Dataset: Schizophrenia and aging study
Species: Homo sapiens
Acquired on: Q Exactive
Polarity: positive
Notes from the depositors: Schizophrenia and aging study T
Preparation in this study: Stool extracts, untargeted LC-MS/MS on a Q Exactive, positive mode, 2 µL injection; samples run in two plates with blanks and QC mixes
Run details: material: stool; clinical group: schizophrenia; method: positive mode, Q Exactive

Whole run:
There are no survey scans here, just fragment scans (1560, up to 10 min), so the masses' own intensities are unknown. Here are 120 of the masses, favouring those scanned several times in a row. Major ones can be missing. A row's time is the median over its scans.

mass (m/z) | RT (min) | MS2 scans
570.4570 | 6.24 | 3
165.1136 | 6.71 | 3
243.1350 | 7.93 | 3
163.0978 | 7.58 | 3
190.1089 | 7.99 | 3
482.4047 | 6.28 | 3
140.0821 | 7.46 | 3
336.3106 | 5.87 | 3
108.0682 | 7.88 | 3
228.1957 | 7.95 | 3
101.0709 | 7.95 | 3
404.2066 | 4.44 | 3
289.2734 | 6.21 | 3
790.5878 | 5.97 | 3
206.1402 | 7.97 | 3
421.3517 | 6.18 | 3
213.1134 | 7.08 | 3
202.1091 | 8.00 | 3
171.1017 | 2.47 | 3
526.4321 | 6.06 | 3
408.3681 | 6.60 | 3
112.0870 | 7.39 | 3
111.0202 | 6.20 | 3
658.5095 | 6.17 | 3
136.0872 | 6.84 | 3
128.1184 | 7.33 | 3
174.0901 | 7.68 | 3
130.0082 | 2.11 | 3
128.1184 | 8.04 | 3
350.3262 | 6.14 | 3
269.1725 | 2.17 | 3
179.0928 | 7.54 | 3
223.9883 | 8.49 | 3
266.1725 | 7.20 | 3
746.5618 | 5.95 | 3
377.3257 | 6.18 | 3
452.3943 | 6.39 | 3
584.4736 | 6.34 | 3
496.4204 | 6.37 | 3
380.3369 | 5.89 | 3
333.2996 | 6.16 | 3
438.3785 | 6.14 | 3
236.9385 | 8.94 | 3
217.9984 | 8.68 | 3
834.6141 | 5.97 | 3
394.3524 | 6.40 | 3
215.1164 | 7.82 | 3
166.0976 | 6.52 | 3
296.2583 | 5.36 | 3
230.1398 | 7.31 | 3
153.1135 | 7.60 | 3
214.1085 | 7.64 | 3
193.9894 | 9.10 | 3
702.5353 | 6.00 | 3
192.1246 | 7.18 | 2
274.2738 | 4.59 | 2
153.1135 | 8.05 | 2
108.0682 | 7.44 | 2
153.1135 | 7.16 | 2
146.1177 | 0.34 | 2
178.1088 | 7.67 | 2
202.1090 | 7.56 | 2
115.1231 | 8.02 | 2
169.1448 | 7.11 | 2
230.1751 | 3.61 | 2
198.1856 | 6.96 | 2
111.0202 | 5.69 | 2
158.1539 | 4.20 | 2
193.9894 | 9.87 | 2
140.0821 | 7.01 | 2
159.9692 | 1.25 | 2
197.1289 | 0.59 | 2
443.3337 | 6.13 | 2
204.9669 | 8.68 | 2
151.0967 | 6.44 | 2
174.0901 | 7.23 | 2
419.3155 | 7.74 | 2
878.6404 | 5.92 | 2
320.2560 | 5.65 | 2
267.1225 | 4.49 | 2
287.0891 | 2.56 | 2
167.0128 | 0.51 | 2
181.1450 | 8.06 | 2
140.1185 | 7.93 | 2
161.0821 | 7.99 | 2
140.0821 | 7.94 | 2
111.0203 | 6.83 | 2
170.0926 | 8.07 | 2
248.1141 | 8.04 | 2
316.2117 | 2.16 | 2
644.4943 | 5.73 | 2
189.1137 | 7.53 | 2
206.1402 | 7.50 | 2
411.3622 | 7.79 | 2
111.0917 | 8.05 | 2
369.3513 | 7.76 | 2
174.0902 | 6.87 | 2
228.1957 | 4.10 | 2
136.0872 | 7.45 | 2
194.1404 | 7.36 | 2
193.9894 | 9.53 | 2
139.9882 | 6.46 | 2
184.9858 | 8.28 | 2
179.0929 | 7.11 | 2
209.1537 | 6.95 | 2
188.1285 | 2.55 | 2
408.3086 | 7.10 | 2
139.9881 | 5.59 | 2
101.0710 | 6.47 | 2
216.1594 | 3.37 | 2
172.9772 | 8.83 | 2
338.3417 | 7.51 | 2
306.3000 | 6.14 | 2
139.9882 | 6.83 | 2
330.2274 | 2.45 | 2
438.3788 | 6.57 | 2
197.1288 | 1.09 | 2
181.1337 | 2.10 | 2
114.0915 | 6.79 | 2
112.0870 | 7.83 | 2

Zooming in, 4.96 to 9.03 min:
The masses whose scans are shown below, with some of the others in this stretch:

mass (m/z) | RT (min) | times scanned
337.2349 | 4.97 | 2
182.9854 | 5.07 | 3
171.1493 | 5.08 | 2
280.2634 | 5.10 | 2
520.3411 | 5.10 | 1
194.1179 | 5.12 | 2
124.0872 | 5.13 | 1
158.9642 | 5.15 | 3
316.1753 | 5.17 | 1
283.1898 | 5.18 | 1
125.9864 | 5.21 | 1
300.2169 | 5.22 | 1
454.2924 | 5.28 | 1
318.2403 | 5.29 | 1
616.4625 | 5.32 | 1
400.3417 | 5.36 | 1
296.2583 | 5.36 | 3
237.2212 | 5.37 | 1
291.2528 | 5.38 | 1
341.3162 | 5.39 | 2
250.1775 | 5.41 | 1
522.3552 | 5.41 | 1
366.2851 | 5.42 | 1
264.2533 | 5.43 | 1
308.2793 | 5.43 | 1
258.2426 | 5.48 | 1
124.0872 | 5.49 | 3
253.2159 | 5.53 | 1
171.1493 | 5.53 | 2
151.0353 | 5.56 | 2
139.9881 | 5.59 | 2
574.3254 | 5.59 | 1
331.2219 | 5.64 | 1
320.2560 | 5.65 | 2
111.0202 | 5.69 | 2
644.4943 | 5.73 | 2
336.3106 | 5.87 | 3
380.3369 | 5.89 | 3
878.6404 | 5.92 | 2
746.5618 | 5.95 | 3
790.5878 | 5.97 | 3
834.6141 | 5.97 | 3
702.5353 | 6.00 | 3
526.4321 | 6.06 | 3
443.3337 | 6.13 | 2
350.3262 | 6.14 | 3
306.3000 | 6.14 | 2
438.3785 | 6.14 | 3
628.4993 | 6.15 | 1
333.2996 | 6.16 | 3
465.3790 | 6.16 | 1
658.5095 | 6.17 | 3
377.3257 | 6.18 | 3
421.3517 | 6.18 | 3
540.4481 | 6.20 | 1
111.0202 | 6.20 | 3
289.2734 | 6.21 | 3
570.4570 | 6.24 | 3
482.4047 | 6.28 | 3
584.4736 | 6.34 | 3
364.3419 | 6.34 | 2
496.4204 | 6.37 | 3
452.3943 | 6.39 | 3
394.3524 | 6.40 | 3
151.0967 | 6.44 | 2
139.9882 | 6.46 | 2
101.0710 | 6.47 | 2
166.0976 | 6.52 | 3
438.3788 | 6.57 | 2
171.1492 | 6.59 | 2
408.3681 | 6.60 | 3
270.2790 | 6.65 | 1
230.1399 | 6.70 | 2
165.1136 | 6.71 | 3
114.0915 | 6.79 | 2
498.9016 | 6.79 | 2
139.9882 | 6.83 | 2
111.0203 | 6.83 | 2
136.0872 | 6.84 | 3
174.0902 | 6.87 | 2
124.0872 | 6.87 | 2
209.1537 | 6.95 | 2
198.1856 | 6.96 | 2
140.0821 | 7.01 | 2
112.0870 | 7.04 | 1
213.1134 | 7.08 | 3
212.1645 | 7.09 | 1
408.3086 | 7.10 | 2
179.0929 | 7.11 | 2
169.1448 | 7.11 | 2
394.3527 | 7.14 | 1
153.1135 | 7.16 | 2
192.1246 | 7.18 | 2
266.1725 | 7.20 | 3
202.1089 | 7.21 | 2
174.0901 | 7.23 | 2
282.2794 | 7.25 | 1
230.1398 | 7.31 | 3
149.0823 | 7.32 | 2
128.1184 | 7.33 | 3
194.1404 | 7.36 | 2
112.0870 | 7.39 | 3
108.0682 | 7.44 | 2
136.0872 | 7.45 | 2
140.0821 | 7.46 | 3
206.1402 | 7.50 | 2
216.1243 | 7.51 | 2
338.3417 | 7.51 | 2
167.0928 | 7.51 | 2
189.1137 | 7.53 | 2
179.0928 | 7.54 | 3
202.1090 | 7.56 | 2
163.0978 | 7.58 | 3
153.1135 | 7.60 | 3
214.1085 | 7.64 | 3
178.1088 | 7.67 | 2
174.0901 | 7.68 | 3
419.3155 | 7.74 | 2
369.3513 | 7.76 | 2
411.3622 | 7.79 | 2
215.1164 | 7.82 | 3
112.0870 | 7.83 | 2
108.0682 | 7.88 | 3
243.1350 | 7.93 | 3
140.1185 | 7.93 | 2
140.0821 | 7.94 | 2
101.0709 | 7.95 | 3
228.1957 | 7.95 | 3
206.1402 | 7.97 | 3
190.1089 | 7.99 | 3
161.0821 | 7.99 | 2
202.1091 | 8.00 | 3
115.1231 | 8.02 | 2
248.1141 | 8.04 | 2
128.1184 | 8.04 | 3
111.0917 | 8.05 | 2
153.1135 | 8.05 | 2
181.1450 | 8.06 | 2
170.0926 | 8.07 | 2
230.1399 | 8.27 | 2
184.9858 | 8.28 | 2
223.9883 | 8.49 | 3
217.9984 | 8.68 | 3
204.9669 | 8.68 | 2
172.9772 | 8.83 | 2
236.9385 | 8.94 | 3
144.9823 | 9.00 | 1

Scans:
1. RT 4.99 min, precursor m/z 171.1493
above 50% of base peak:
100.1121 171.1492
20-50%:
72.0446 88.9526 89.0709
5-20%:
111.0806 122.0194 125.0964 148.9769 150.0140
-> Ion C9H19N2O+, likely [M+H]+ of C9H18N2O; structure open. Confidence 0.84.
Peak assignments:
- 171.1492: C9H19N2O+ (precursor)
- 125.0964: C8H13O+
- 111.0806: C7H11O+
- 100.1121: C6H14N+
- 89.0709: C3H9N2O+
- 72.0446: C3H6NO+

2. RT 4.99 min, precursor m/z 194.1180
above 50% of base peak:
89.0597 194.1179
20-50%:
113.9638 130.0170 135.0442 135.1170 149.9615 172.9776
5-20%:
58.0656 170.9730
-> Tentative composition C11H16NO2+. A better scan would help confirm this.

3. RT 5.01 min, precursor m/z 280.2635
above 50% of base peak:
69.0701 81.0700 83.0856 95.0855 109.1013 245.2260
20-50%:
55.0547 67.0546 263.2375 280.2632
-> The ion is C18H34NO+. Confidence 1.00. Class: Fatty Acyls.
Peak assignments:
- 280.2632: C18H34NO+ (precursor)
- 263.2375: C18H31O+
- 245.2260: C18H29+
- 109.1013: C8H13+
- 95.0855: C7H11+
- 83.0856: C6H11+
- 81.0700: C6H9+
- 69.0701: C5H9+
- 67.0546: C5H7+
- 55.0547: C4H7+

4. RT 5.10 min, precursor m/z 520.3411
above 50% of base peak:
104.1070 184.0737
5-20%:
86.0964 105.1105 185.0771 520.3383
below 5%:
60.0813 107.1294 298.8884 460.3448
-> [M+H]+ of LPC 18:2, C26H50NO7P (rule-based lipid annotation).
Peak assignments:
- 520.3383: C26H51NO7P+ (precursor)
- 184.0737: C5H15NO4P+
- 104.1070: C5H14NO+
- 86.0964: C5H12N+
- 60.0813: C3H10N+

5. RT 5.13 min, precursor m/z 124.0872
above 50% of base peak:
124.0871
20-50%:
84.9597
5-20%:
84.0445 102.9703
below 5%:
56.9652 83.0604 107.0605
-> Tentative composition C6H10N3+. This spectrum alone may not be enough to confirm it.

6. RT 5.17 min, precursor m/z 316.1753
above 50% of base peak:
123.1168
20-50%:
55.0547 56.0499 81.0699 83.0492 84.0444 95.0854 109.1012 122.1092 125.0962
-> The ion is C15H26NO6+. Confidence 0.98.
Peak assignments:
- 125.0962: C8H13O+
- 123.1168: C9H15+
- 109.1012: C8H13+
- 95.0854: C7H11+
- 83.0492: C5H7O+
- 81.0699: C6H9+
- 55.0547: C4H7+

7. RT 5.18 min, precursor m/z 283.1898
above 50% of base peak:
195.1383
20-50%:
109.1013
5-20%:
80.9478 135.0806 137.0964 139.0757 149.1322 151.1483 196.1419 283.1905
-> Ion C16H27O4+, likely [M+H]+ of C16H26O4; structure open. Confidence 0.92.
Peak assignments:
- 283.1905: C16H27O4+ (precursor)
- 195.1383: C12H19O2+
- 151.1483: C11H19+
- 149.1322: C11H17+
- 139.0757: C8H11O2+
- 137.0964: C9H13O+
- 135.0806: C9H11O+
- 109.1013: C8H13+

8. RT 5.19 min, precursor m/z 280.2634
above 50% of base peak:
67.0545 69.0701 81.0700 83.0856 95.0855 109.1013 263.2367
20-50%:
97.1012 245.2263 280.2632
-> The ion is C18H34NO+. Confidence 1.00. Class: Fatty Acyls.
Peak assignments:
- 280.2632: C18H34NO+ (precursor)
- 263.2367: C18H31O+
- 245.2263: C18H29+
- 109.1013: C8H13+
- 97.1012: C7H13+
- 95.0855: C7H11+
- 83.0856: C6H11+
- 81.0700: C6H9+
- 69.0701: C5H9+
- 67.0545: C5H7+

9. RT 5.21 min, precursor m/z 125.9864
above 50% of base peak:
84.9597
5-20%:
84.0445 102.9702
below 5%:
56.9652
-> Reads as calcium adduct ion (CaC3H4NO2+). Confidence 0.65.

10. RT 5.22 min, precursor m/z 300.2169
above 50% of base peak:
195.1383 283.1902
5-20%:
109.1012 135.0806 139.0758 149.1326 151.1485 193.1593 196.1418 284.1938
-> Elutes with scan 7, and together they fit one molecule, C16H26O4, as [M+H]+ there and [M+NH4]+ here. So this ion is probably C16H30NO4+.
Peak assignments:
- 283.1902: C16H27O4+
- 195.1383: C12H19O2+
- 193.1593: C13H21O+
- 151.1485: C11H19+
- 149.1326: C11H17+
- 139.0758: C8H11O2+
- 135.0806: C9H11O+
- 109.1012: C8H13+

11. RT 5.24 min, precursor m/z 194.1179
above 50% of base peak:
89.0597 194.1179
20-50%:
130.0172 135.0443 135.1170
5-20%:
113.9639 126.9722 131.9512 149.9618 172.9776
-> Tentative composition C11H16NO2+. A better scan would help confirm this.

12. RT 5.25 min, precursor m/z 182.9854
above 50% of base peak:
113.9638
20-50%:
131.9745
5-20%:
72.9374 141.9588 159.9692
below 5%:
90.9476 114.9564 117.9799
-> Likely inorganic or metal-containing ion. Confidence 0.80.

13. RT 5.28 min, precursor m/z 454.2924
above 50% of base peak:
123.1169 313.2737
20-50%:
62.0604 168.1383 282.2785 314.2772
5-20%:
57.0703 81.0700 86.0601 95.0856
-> [M+H]+ of LPE 16:0, C21H44NO7P (rule-based lipid annotation). Branching and the place of the chain on the backbone are not determined.
Peak assignments:
- 313.2737: C19H37O3+
- 282.2785: C18H36NO+
- 168.1383: C10H18NO+
- 123.1169: C9H15+
- 95.0856: C7H11+
- 86.0601: C4H8NO+
- 81.0700: C6H9+
- 62.0604: C2H8NO+
- 57.0703: C4H9+

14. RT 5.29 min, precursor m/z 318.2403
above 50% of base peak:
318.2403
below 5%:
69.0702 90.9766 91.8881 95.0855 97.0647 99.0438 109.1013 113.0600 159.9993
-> The ion is C18H33NNaO2+. This ion alone may not settle the call. Confidence 0.96.
Peak assignments:
- 318.2403: C18H33NNaO2+ (precursor)
- 113.0600: C6H9O2+
- 109.1013: C8H13+
- 99.0438: C5H7O2+
- 97.0647: C6H9O+
- 95.0855: C7H11+
- 69.0702: C5H9+

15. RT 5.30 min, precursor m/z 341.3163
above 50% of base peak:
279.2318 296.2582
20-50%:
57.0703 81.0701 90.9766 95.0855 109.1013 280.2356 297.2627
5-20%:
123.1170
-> Ion C20H41N2O2+, likely [M+H]+ of C20H40N2O2; structure open. Confidence 0.72.
Peak assignments:
- 296.2582: C18H34NO2+
- 123.1170: C9H15+
- 109.1013: C8H13+
- 95.0855: C7H11+
- 81.0701: C6H9+
- 57.0703: C4H9+
Structure candidates for C20H40N2O2 [M+H]+, most likely first:
- CC(C)CCC(CC(=O)NCCCN(C)C)C1CCOC(C)(C)C1 (43%)
- CC(C)CCC1(CC(=O)NCCCN(C)C)CCOC(C(C)C)C1 (5%)
- not listed (52%)

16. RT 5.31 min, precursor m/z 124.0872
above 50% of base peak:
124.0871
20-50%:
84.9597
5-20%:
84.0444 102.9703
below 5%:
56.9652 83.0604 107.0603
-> Tentative composition C6H10N3+. This spectrum alone may not be enough to confirm it.

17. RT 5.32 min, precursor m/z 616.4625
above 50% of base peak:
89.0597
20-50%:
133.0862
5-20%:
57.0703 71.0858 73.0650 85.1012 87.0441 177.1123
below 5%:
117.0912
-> Ion C30H66NO11+, likely [M+NH4]+ of C30H62O11; structure open. Confidence 0.99. Class: Organooxygen compounds.
Peak assignments:
- 177.1123: C8H17O4+
- 133.0862: C6H13O3+
- 117.0912: C6H13O2+
- 89.0597: C4H9O2+
- 87.0441: C4H7O2+
- 85.1012: C6H13+
- 73.0650: C4H9O+
- 71.0858: C5H11+
- 57.0703: C4H9+
Structure candidates for C30H62O11 [M+NH4]+, most likely first:
- CCCCCCCCCCOCCOCCOCCOCCOCCOCCOCCOCCOCCOCCO (46%)
- not listed (54%)

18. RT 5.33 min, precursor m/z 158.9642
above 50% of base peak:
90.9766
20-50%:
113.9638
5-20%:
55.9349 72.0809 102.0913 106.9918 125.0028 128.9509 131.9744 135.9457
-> Likely salt cluster ion. Confidence 0.80.

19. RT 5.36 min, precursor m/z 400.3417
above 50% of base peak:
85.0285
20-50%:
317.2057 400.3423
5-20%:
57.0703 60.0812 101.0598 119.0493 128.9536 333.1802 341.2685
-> Fragments are those of a acylcarnitine. Mass fits CAR 16:0, C23H45NO4, as [M+H]+.
Peak assignments:
- 400.3423: C23H46NO4+ (precursor)
- 341.2685: C20H37O4+
- 119.0493: C8H7O+
- 101.0598: C5H9O2+
- 85.0285: C4H5O2+
- 60.0812: C3H10N+
- 57.0703: C4H9+

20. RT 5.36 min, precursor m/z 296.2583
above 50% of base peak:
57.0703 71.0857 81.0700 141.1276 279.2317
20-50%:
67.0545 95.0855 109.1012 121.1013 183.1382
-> The ion is C18H34NO2+. Confidence 1.00.
Peak assignments:
- 279.2317: C18H31O2+
- 183.1382: C11H19O2+
- 141.1276: C9H17O+
- 121.1013: C9H13+
- 109.1012: C8H13+
- 95.0855: C7H11+
- 81.0700: C6H9+
- 71.0857: C5H11+
- 67.0545: C5H7+
- 57.0703: C4H9+

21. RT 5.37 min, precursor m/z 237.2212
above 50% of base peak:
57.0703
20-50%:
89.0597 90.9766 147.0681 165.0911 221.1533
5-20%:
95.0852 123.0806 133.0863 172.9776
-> The ion is C16H29O+. Some main peaks are unassigned, so the spectrum may be mixed.

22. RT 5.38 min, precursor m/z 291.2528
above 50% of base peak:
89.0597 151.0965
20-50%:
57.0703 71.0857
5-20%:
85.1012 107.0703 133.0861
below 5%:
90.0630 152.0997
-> [M+H]+ of C16H34O4; a weak lead is 2-[2-(2-decoxyethoxy)ethoxy]ethanol, CCCCCCCCCCOCCOCCOCCO or something close to it. Confidence 0.53. Class: Organooxygen compounds.
Peak assignments:
- 151.0965: C6H15O4+
- 107.0703: C4H11O3+
- 85.1012: C6H13+
- 71.0857: C5H11+
- 57.0703: C4H9+

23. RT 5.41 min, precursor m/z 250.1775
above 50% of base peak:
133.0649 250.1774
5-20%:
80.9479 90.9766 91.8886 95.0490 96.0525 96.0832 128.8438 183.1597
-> The ion is C13H25NNaO2+. This ion alone may not settle the call.

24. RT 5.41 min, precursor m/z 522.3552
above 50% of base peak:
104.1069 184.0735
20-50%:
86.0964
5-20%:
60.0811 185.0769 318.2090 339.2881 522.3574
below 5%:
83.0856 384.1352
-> lysophosphatidylcholine; LPC 18:1; C26H52NO7P; [M+H]+. The chain is known only by its carbons and double bonds.
Peak assignments:
- 522.3574: C26H53NO7P+ (precursor)
- 184.0735: C5H15NO4P+
- 104.1069: C5H14NO+
- 86.0964: C5H12N+
- 83.0856: C6H11+
- 60.0811: C3H10N+

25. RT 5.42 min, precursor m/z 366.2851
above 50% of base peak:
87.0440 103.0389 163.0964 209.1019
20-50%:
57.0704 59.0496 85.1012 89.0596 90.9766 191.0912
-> Ion C18H40NO6+, likely [M+NH4]+ of C18H36O6; structure open. Confidence 0.97. Class: Carboxylic acids and derivatives.
Peak assignments:
- 209.1019: C8H17O6+
- 191.0912: C8H15O5+
- 163.0964: C7H15O4+
- 103.0389: C4H7O3+
- 89.0596: C4H9O2+
- 87.0440: C4H7O2+
- 85.1012: C6H13+
- 59.0496: C3H7O+
- 57.0704: C4H9+
Structure candidates for C18H36O6 [M+NH4]+, most likely first:
- CCCCCCCCCCOC(=O)COCCOCCOCCO (in silico) (19%)
- not listed (81%)

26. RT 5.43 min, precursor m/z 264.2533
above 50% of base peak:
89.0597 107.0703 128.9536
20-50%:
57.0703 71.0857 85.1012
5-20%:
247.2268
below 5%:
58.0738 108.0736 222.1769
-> Ion C14H34NO3+, likely [M+NH4]+ of C14H30O3; structure open. Confidence 0.97. Class: Organooxygen compounds.
Peak assignments:
- 247.2268: C14H31O3+
- 107.0703: C4H11O3+
- 85.1012: C6H13+
- 71.0857: C5H11+
- 57.0703: C4H9+
Structure candidates for C14H30O3 [M+NH4]+, most likely first:
- 2-(2-decoxyethoxy)ethanol, CCCCCCCCCCOCCOCCO (40%)
- 2-[2-(8-methylnonoxy)ethoxy]ethanol, CC(C)CCCCCCCOCCOCCO (9%)
- 2-[2-(7-methylnonoxy)ethoxy]ethanol, CCC(C)CCCCCCOCCOCCO (4%)
- 2-[2-(3-methylnonoxy)ethoxy]ethanol, CCCCCCC(C)CCOCCOCCO (3%)
- not listed (44%)

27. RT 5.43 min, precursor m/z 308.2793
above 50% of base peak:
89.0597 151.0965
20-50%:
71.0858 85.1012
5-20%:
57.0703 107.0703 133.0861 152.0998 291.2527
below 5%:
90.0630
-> Appears at about the same time as scan 22, and the two masses fit one molecule, C16H34O4, as [M+H]+ there and [M+NH4]+ here. So this ion is probably C16H38NO4+.
Peak assignments:
- 291.2527: C16H35O4+
- 151.0965: C6H15O4+
- 107.0703: C4H11O3+
- 85.1012: C6H13+
- 71.0858: C5H11+
- 57.0703: C4H9+
Structure candidates for C16H34O4 [M+NH4]+, most likely first:
- 2-[2-(2-decoxyethoxy)ethoxy]ethanol, CCCCCCCCCCOCCOCCOCCO (49%)
- 2-[2-[2-(8-methylnonoxy)ethoxy]ethoxy]ethanol, CC(C)CCCCCCCOCCOCCOCCO (14%)
- 2-[2-[2-(3-methylnonoxy)ethoxy]ethoxy]ethanol, CCCCCCC(C)CCOCCOCCOCCO (6%)
- 2-[2-[2-(7-methylnonoxy)ethoxy]ethoxy]ethanol, CCC(C)CCCCCCOCCOCCOCCO (4%)
- not listed (27%)

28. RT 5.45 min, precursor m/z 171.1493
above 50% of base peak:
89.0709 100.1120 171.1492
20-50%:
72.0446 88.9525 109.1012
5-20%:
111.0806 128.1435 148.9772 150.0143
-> Ion C9H19N2O+, likely [M+H]+ of C9H18N2O; structure open. Confidence 0.82.
Peak assignments:
- 171.1492: C9H19N2O+ (precursor)
- 128.1435: C8H18N+
- 111.0806: C7H11O+
- 109.1012: C8H13+
- 100.1120: C6H14N+
- 89.0709: C3H9N2O+
- 72.0446: C3H6NO+

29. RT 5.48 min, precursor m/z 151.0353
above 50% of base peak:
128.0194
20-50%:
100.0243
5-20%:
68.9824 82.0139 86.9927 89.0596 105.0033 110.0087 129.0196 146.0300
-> Reads as magnesium adduct ion (MgC5H7N2O2+). Confidence 0.79.

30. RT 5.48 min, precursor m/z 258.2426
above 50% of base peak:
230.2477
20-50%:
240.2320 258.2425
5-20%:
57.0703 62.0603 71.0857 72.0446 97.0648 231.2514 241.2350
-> Ion C15H32NO2+, likely [M+H]+ of C15H31NO2; structure open. Confidence 0.90.
Peak assignments:
- 258.2425: C15H32NO2+ (precursor)
- 240.2320: C15H30NO+
- 230.2477: C14H32NO+
- 97.0648: C6H9O+
- 72.0446: C3H6NO+
- 71.0857: C5H11+
- 62.0603: C2H8NO+
- 57.0703: C4H9+
Structure candidates for C15H31NO2 [M+H]+, most likely first:
- CCCCCCCCCCCCN(C=O)CCO (in silico) (20%)
- not listed (80%)

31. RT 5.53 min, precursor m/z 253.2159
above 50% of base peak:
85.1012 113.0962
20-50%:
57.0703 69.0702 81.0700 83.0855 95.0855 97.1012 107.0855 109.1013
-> Tentatively 10-keto palmitic acid, CCCCCCC(=O)CCCCCCCCC(=O)O (C16H30O3, [M+H-H2O]+). Confidence 0.56. Class: Fatty Acyls.
Peak assignments:
- 113.0962: C7H13O+
- 109.1013: C8H13+
- 107.0855: C8H11+
- 97.1012: C7H13+
- 95.0855: C7H11+
- 85.1012: C6H13+
- 83.0855: C6H11+
- 81.0700: C6H9+
- 69.0702: C5H9+
- 57.0703: C4H9+
Structure candidates for C16H30O3 [M+H-H2O]+, most likely first:
- 10-keto palmitic acid, CCCCCCC(=O)CCCCCCCCC(=O)O (56%)
- not listed (44%)

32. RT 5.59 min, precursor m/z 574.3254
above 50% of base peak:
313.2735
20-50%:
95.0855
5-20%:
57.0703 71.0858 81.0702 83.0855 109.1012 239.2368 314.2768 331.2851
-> A weak lead: SQMG 16:0, C25H48O11S, [M+NH4]+. Confidence 0.57.
Peak assignments:
- 331.2851: C19H39O4+
- 313.2735: C19H37O3+
- 239.2368: C16H31O+
- 109.1012: C8H13+
- 95.0855: C7H11+
- 83.0855: C6H11+
- 81.0702: C6H9+
- 71.0858: C5H11+
- 57.0703: C4H9+

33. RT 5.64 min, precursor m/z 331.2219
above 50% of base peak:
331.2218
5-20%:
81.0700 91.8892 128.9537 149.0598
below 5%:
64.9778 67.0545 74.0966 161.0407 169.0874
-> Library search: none. Formula: undetermined. Small ions: 81.0700 C6H9+, 74.0966 C4H12N+, 67.0545 C5H7+.

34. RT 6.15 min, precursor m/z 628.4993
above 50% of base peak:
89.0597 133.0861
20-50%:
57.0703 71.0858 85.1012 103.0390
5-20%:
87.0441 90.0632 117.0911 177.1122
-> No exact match. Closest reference: Polidocanol, CCCCCCCCCCCCOCCOCCOCCOCCOCCOCCOCCOCCOCCO ([M+NH4]+ 600.4681), shifted by +28.0313 (+C2H4). So [M+NH4]+ of C32H66O10. Likely change: C2H4 more (chain two carbons longer, or two methyls). The formula is firmer than the structure.
Peak assignments:
- 177.1122: C8H17O4+
- 133.0861: C6H13O3+
- 117.0911: C6H13O2+
- 89.0597: C4H9O2+
- 87.0441: C4H7O2+
- 85.1012: C6H13+
- 71.0858: C5H11+
- 57.0703: C4H9+

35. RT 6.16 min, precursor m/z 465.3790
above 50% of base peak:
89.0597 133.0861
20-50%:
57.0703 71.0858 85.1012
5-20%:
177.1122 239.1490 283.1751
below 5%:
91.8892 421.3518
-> Ion C25H53O7+, likely [M+H]+ of C25H52O7; structure open. Confidence 0.97. Class: Organooxygen compounds.
Peak assignments:
- 421.3518: C23H49O6+
- 283.1751: C12H27O7+
- 239.1490: C10H23O6+
- 85.1012: C6H13+
- 71.0858: C5H11+
- 57.0703: C4H9+

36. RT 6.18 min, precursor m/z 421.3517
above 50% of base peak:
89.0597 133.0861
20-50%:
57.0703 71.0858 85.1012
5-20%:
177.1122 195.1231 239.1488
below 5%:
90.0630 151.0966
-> Ion C23H49O6+, likely [M+H]+ of C23H48O6; structure open. Confidence 0.99. Class: Organooxygen compounds.
Peak assignments:
- 239.1488: C10H23O6+
- 195.1231: C8H19O5+
- 151.0966: C6H15O4+
- 85.1012: C6H13+
- 71.0858: C5H11+
- 57.0703: C4H9+
Structure candidates for C23H48O6 [M+H]+, most likely first:
- 2-[2-[2-[2-(2-tridecoxyethoxy)ethoxy]ethoxy]ethoxy]ethanol, CCCCCCCCCCCCCOCCOCCOCCOCCOCCO (48%)
- not listed (52%)

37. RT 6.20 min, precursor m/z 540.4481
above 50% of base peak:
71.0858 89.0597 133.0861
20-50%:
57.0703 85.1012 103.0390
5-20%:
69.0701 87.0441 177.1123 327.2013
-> Ion C28H62NO8+, likely [M+NH4]+ of C28H58O8; structure open. Confidence 0.99. Class: Organooxygen compounds.
Peak assignments:
- 327.2013: C14H31O8+
- 103.0390: C4H7O3+
- 87.0441: C4H7O2+
- 85.1012: C6H13+
- 71.0858: C5H11+
- 69.0701: C5H9+
- 57.0703: C4H9+
Structure candidates for C28H58O8 [M+NH4]+, most likely first:
- CCCCCCCCCCCCCCOCCOCCOCCOCCOCCOCCOCCO (48%)
- not listed (52%)

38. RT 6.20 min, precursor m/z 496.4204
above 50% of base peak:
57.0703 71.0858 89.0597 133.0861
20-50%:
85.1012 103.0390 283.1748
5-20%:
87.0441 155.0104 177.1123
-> Ion C26H58NO7+, likely [M+NH4]+ of C26H54O7; structure open. Confidence 0.99. Class: Organooxygen compounds.
Peak assignments:
- 283.1748: C12H27O7+
- 103.0390: C4H7O3+
- 87.0441: C4H7O2+
- 85.1012: C6H13+
- 71.0858: C5H11+
- 57.0703: C4H9+
Structure candidates for C26H54O7 [M+NH4]+, most likely first:
- 3,6,9,12,15,18-Hexaoxadotriacontan-1-ol, CCCCCCCCCCCCCCOCCOCCOCCOCCOCCOCCO (48%)
- not listed (52%)

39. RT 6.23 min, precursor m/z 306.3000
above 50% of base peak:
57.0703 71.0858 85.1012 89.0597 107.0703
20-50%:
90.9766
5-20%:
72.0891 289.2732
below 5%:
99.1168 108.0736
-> Ion C17H40NO3+, likely [M+NH4]+ of C17H36O3; structure open. Confidence 0.98. Class: Organooxygen compounds.
Peak assignments:
- 289.2732: C17H37O3+
- 107.0703: C4H11O3+
- 99.1168: C7H15+
- 85.1012: C6H13+
- 71.0858: C5H11+
- 57.0703: C4H9+
Structure candidates for C17H36O3 [M+NH4]+, most likely first:
- 2-(2-tridecoxyethoxy)ethanol, CCCCCCCCCCCCCOCCOCCO (16%)
- not listed (84%)

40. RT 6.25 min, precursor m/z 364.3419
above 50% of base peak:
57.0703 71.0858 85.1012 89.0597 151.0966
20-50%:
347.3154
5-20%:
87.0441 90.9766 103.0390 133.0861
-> Ion C20H46NO4+, likely [M+NH4]+ of C20H42O4; structure open. Confidence 0.99. Class: Organooxygen compounds.
Peak assignments:
- 347.3154: C20H43O4+
- 151.0966: C6H15O4+
- 103.0390: C4H7O3+
- 87.0441: C4H7O2+
- 85.1012: C6H13+
- 71.0858: C5H11+
- 57.0703: C4H9+
Structure candidates for C20H42O4 [M+NH4]+, most likely first:
- 2-[2-(2-tetradecoxyethoxy)ethoxy]ethanol, CCCCCCCCCCCCCCOCCOCCOCCO (44%)
- not listed (56%)

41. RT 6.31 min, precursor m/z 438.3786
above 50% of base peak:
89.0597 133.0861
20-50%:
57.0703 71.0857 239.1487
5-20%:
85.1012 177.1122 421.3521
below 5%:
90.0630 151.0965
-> Comes out with scan 36, and together they fit one molecule, C23H48O6, as [M+H]+ there and [M+NH4]+ here. That would make the ion C23H52NO6+.
Peak assignments:
- 421.3521: C23H49O6+
- 239.1487: C10H23O6+
- 151.0965: C6H15O4+
- 85.1012: C6H13+
- 71.0857: C5H11+
- 57.0703: C4H9+

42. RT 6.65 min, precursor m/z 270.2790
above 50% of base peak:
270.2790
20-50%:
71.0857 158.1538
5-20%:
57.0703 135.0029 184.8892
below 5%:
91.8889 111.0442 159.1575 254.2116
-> Ion C17H36NO+, likely [M+H]+ of C17H35NO; structure open. Confidence 0.93.
Peak assignments:
- 270.2790: C17H36NO+ (precursor)
- 158.1538: C9H20NO+
- 71.0857: C5H11+
- 57.0703: C4H9+
Structure candidates for C17H35NO [M+H]+, most likely first:
- N-octylnonanamide, CCCCCCCCNC(=O)CCCCCCCC (14%)
- N,N-bis(2-ethylhexyl)formamide, CCCCC(CC)CN(C=O)CC(CC)CCCC (12%)
- N,N-dioctylformamide, CCCCCCCCN(C=O)CCCCCCCC (4%)
- 7-methyl-N-octyloctanamide, CCCCCCCCNC(=O)CCCCCC(C)C (4%)
- not listed (66%)

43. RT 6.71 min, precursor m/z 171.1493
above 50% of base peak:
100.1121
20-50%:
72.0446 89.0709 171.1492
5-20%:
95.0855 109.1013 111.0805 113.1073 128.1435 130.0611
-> Ion C9H19N2O+, likely [M+H]+ of C9H18N2O; structure open. Confidence 0.92.
Peak assignments:
- 171.1492: C9H19N2O+ (precursor)
- 128.1435: C8H18N+
- 113.1073: C6H13N2+
- 111.0805: C7H11O+
- 109.1013: C8H13+
- 100.1121: C6H14N+
- 95.0855: C7H11+
- 89.0709: C3H9N2O+
- 72.0446: C3H6NO+
Structure candidates for C9H18N2O [M+H]+, most likely first:
- 3-amino-N-cyclohexylpropanamide, NCCC(=O)NC1CCCCC1 (4%)
- 1-Cyclohexyl-3-ethylurea, CCNC(=O)NC1CCCCC1 (4%)
- 2-amino-N-cyclohexylpropanamide, CC(N)C(=O)NC1CCCCC1 (3%)
- not listed (89%)

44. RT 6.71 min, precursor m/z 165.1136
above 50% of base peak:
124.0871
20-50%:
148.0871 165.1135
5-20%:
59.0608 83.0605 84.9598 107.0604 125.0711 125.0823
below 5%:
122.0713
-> The ion is C8H13N4+. Confidence 1.00.
Peak assignments:
- 165.1135: C8H13N4+ (precursor)
- 148.0871: C8H10N3+
- 125.0823: C5H9N4+
- 124.0871: C6H10N3+
- 122.0713: C6H8N3+
- 107.0604: C6H7N2+
- 83.0605: C4H7N2+
- 59.0608: C2H7N2+

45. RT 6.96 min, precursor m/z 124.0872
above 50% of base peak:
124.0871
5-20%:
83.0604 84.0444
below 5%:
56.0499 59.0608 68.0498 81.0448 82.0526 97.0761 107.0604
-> The ion is C6H10N3+. Confidence 0.96.
Peak assignments:
- 124.0871: C6H10N3+ (precursor)
- 107.0604: C6H7N2+
- 97.0761: C5H9N2+
- 83.0604: C4H7N2+
- 81.0448: C4H5N2+
- 68.0498: C4H6N+
- 59.0608: C2H7N2+
- 56.0499: C3H6N+

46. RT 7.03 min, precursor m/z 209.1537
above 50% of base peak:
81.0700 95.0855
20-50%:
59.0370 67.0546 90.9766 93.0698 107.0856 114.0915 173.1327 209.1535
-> The ion is C13H21O2+. Confidence 1.00.
Peak assignments:
- 209.1535: C13H21O2+ (precursor)
- 173.1327: C13H17+
- 107.0856: C8H11+
- 95.0855: C7H11+
- 93.0698: C7H9+
- 81.0700: C6H9+
- 67.0546: C5H7+

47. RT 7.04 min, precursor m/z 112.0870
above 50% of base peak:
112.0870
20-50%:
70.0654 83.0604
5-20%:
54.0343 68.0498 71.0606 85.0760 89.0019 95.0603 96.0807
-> The ion is C5H10N3+. Confidence 1.00.
Peak assignments:
- 112.0870: C5H10N3+ (precursor)
- 95.0603: C5H7N2+
- 85.0760: C4H9N2+
- 83.0604: C4H7N2+
- 71.0606: C3H7N2+
- 70.0654: C4H8N+
- 68.0498: C4H6N+
- 54.0343: C3H4N+

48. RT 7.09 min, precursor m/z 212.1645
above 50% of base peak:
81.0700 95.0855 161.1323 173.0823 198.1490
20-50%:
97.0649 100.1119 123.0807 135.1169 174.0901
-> The ion is C12H22NO2+. Confidence 0.96.
Peak assignments:
- 198.1490: C11H20NO2+
- 135.1169: C10H15+
- 123.0807: C8H11O+
- 100.1119: C6H14N+
- 97.0649: C6H9O+
- 95.0855: C7H11+
- 81.0700: C6H9+

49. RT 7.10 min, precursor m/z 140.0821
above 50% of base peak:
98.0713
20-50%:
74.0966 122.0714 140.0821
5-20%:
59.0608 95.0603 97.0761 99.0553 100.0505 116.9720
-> Ion C6H10N3O+, likely [M+H]+ of C6H9N3O; structure open. Confidence 0.91.
Peak assignments:
- 140.0821: C6H10N3O+ (precursor)
- 122.0714: C6H8N3+
- 100.0505: C3H6N3O+
- 99.0553: C4H7N2O+
- 98.0713: C4H8N3+
- 97.0761: C5H9N2+
- 95.0603: C5H7N2+
- 59.0608: C2H7N2+

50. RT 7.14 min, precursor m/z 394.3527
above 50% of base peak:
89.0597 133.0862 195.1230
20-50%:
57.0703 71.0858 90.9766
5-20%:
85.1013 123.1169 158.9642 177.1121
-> Ion C21H48NO5+, likely [M+NH4]+ of C21H44O5; structure open. Confidence 0.92. Class: Organooxygen compounds.
Peak assignments:
- 195.1230: C8H19O5+
- 123.1169: C9H15+
- 85.1013: C6H13+
- 71.0858: C5H11+
- 57.0703: C4H9+

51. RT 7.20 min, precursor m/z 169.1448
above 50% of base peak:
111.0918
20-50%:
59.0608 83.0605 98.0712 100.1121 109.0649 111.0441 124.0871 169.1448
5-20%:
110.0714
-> Ion C8H17N4+, likely [M+H]+ of C8H16N4; structure open. Confidence 0.82.
Peak assignments:
- 169.1448: C8H17N4+ (precursor)
- 124.0871: C6H10N3+
- 111.0918: C6H11N2+
- 110.0714: C5H8N3+
- 100.1121: C6H14N+
- 98.0712: C4H8N3+
- 83.0605: C4H7N2+
- 59.0608: C2H7N2+

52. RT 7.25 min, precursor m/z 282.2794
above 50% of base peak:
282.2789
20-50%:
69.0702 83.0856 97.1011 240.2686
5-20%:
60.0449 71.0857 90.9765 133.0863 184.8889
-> The ion is C18H36NO+. Confidence 1.00.
Peak assignments:
- 282.2789: C18H36NO+ (precursor)
- 240.2686: C16H34N+
- 97.1011: C7H13+
- 83.0856: C6H11+
- 71.0857: C5H11+
- 69.0702: C5H9+
- 60.0449: C2H6NO+
Structure candidates, most likely first:
- N-[(2S,3R)-3-hydroxyhexadecan-2-yl]acetamide, CCCCCCCCCCCCCC(O)C(C)NC(C)=O as [M+H-H2O]+ (22%)
- N-[(E)-hexadec-2-enyl]acetamide, CCCCCCCCCCCCCC=CCNC(C)=O as [M+H]+ (4%)
- not listed (74%)

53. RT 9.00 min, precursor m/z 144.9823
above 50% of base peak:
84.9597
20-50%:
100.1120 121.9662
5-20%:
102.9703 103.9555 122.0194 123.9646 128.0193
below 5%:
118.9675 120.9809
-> Likely inorganic or metal-containing ion. Confidence 0.80.

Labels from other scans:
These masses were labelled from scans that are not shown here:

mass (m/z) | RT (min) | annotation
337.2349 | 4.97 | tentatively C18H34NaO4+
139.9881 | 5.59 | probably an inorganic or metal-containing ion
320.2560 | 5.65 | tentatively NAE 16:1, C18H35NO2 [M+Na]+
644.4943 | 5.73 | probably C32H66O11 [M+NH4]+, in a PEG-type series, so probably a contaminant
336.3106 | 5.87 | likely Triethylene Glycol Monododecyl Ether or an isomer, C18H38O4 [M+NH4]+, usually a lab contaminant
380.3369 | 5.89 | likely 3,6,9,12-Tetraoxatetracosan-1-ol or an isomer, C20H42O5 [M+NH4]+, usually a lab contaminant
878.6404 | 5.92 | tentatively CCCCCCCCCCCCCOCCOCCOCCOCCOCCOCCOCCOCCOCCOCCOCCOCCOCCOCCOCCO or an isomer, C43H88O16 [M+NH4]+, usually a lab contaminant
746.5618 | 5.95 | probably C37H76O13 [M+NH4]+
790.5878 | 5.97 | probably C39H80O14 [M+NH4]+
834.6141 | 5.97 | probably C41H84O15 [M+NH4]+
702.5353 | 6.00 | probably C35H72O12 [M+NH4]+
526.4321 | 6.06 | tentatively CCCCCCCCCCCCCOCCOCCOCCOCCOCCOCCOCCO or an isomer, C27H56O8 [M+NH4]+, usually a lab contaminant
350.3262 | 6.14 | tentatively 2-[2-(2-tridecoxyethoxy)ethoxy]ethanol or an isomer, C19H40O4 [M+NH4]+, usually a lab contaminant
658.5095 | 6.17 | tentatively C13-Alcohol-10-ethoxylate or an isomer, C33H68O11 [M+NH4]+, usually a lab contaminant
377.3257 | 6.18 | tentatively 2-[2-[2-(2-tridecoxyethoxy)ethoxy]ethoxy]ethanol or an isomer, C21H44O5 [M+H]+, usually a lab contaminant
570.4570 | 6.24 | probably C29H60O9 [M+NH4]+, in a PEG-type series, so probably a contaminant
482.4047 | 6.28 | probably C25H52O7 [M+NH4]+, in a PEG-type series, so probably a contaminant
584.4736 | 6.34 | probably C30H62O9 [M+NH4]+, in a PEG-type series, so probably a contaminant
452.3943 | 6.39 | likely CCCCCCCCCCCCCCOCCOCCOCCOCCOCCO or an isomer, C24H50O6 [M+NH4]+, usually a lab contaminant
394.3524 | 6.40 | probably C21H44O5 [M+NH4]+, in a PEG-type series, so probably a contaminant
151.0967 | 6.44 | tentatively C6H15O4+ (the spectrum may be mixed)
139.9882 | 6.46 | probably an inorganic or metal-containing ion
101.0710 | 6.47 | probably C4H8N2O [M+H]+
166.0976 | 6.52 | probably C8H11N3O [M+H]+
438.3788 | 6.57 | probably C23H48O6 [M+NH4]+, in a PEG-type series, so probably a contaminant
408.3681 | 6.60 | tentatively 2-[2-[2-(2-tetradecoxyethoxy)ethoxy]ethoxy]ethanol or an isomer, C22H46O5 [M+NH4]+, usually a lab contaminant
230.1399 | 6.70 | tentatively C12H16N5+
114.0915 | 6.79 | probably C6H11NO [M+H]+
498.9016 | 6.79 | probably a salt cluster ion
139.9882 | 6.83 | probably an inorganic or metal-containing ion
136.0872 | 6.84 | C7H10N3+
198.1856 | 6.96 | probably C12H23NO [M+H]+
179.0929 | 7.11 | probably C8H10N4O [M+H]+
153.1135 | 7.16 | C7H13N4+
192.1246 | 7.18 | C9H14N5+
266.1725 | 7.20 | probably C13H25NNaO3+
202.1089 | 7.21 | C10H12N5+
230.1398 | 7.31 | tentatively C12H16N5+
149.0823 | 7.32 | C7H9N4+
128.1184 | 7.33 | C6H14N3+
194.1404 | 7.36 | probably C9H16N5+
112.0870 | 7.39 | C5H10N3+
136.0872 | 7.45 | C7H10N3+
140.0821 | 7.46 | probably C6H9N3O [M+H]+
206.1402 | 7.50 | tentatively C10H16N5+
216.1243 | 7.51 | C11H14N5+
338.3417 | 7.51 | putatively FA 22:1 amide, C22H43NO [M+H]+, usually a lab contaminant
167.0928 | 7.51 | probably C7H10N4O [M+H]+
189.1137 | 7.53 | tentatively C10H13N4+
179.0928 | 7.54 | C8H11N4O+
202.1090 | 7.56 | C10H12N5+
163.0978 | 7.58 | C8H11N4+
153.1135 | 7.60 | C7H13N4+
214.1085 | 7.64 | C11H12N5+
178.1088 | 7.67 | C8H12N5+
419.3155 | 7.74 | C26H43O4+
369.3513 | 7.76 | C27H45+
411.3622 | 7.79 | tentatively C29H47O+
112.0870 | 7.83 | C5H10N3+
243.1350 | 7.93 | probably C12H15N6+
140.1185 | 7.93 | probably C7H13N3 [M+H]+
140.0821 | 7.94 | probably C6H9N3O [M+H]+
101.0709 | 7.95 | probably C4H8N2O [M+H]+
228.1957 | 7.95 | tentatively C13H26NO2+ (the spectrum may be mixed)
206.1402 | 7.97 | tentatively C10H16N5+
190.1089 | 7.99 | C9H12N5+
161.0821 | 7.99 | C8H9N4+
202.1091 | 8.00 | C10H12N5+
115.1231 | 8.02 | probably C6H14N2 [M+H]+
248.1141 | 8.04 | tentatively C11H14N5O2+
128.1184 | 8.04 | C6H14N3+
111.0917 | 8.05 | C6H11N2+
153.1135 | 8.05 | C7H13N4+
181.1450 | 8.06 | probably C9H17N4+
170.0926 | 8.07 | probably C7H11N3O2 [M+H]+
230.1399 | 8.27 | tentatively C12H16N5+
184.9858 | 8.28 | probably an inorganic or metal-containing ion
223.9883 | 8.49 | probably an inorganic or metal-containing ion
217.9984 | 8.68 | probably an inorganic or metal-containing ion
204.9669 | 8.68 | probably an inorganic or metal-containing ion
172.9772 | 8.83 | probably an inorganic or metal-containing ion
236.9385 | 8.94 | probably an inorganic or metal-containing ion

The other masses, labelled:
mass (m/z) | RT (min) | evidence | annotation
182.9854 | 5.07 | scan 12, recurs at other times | probably an inorganic or metal-containing ion (perhaps background, or a peak's tail)
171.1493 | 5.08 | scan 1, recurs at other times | probably C9H18N2O [M+H]+ (perhaps background, or a peak's tail)
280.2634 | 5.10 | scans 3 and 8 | C18H34NO+
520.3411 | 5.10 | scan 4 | LPC 18:2, C26H50NO7P [M+H]+
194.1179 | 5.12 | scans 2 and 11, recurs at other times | tentatively C11H16NO2+ (perhaps background, or a peak's tail)
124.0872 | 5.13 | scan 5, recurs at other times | tentatively C6H10N3+ (perhaps background, or a peak's tail)
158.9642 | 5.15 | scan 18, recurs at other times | probably a salt cluster ion (perhaps background, or a peak's tail)
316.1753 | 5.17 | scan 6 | C15H26NO6+
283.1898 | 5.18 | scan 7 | probably C16H26O4 [M+H]+
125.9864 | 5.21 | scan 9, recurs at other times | probably a calcium adduct ion (perhaps background, or a peak's tail)
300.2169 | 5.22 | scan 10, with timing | probably [M+NH4]+ of the molecule that gives 283.1898 (C16H26O4)
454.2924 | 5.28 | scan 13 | LPE 16:0, C21H44NO7P [M+H]+
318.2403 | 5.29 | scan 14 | probably C18H33NNaO2+
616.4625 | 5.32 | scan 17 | probably C30H62O11 [M+NH4]+, in a PEG-type series, so probably a contaminant
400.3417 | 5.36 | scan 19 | CAR 16:0, C23H45NO4 [M+H]+
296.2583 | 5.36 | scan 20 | C18H34NO2+
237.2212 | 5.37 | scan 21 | probably C16H29O+ (the spectrum may be mixed)
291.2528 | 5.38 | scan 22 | tentatively 2-[2-(2-decoxyethoxy)ethoxy]ethanol or an isomer, C16H34O4 [M+H]+, usually a lab contaminant
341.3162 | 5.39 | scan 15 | probably C20H40N2O2 [M+H]+
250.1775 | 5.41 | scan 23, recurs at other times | probably C13H25NNaO2+ (perhaps background, or a peak's tail)
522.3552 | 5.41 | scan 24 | LPC 18:1, C26H52NO7P [M+H]+
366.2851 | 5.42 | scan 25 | probably C18H36O6 [M+NH4]+
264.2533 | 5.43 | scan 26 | probably C14H30O3 [M+NH4]+, in a PEG-type series, so probably a contaminant
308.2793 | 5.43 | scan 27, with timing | probably [M+NH4]+ of the molecule that gives 291.2528 (tentatively 2-[2-(2-decoxyethoxy)ethoxy]ethanol or an isomer), usually a lab contaminant
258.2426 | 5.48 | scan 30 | probably C15H31NO2 [M+H]+
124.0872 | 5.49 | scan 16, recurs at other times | tentatively C6H10N3+ (perhaps background, or a peak's tail)
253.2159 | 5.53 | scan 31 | tentatively 10-keto palmitic acid, C16H30O3 [M+H-H2O]+
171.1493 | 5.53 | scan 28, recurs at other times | probably C9H18N2O [M+H]+ (perhaps background, or a peak's tail)
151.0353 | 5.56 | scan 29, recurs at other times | probably a magnesium adduct ion (perhaps background, or a peak's tail)
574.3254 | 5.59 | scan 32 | tentatively SQMG 16:0, C25H48O11S [M+NH4]+
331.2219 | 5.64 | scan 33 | unknown
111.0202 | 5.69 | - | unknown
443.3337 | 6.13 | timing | probably [M+Na]+ of the molecule that gives 421.3517 (C23H48O6), in a PEG-type series, so probably a contaminant
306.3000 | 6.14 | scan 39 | probably C17H36O3 [M+NH4]+, in a PEG-type series, so probably a contaminant
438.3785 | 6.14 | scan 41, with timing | probably [M+NH4]+ of the molecule that gives 421.3517 (C23H48O6), in a PEG-type series, so probably a contaminant
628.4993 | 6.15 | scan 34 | probably C32H66O10 [M+NH4]+, in a PEG-type series, so probably a contaminant
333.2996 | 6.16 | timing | probably [M+H]+ of the molecule that gives 350.3262 (tentatively 2-[2-(2-tridecoxyethoxy)ethoxy]ethanol or an isomer), usually a lab contaminant
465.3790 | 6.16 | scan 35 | probably C25H52O7 [M+H]+, in a PEG-type series, so probably a contaminant
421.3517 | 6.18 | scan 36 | probably C23H48O6 [M+H]+, in a PEG-type series, so probably a contaminant
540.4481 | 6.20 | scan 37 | probably C28H58O8 [M+NH4]+, in a PEG-type series, so probably a contaminant
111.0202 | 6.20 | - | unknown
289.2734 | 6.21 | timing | probably [M+H]+ of the molecule that gives 306.3000 (C17H36O3), in a PEG-type series, so probably a contaminant
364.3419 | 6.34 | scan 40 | probably C20H42O4 [M+NH4]+, in a PEG-type series, so probably a contaminant
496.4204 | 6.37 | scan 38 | probably C26H54O7 [M+NH4]+, in a PEG-type series, so probably a contaminant
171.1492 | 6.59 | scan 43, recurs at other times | probably C9H18N2O [M+H]+ (perhaps background, or a peak's tail)
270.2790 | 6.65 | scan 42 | probably C17H35NO [M+H]+
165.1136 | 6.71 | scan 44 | C8H13N4+
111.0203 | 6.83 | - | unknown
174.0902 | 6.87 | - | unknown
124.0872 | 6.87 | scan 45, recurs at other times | C6H10N3+ (perhaps background, or a peak's tail)
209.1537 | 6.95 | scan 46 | C13H21O2+
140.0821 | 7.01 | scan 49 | probably C6H9N3O [M+H]+
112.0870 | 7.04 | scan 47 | C5H10N3+
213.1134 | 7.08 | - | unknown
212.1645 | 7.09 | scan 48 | C12H22NO2+
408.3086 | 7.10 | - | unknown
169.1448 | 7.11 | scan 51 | probably C8H16N4 [M+H]+
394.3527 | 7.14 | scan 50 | probably C21H44O5 [M+NH4]+
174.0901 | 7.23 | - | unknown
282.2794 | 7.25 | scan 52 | C18H36NO+
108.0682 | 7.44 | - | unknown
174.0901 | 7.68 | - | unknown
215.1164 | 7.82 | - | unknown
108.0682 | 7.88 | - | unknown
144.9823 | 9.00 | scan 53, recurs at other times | probably an inorganic or metal-containing ion (perhaps background, or a peak's tail)

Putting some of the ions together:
- At 5.18 min, 2 masses probably come from one molecule, C16H26O4: 283.1898 [M+H]+ and 300.2169 [M+NH4]+.
- At 5.38 min, 2 masses probably come from one molecule, tentatively 2-[2-(2-decoxyethoxy)ethoxy]ethanol or an isomer (C16H34O4), usually a lab contaminant: 291.2528 [M+H]+ and 308.2793 [M+NH4]+.
- At 6.14 min, 2 masses probably come from one molecule, tentatively 2-[2-(2-tridecoxyethoxy)ethoxy]ethanol or an isomer (C19H40O4), usually a lab contaminant: 350.3262 [M+NH4]+ and 333.2996 [M+H]+.
- At 6.14 min, 2 masses probably come from one molecule, C17H36O3, in a PEG-type series, so probably a contaminant: 306.3000 [M+NH4]+ and 289.2734 [M+H]+.
- At 6.18 min, 3 masses probably come from one molecule, C23H48O6, in a PEG-type series, so probably a contaminant: 421.3517 [M+H]+, 443.3337 [M+Na]+ and 438.3785 [M+NH4]+.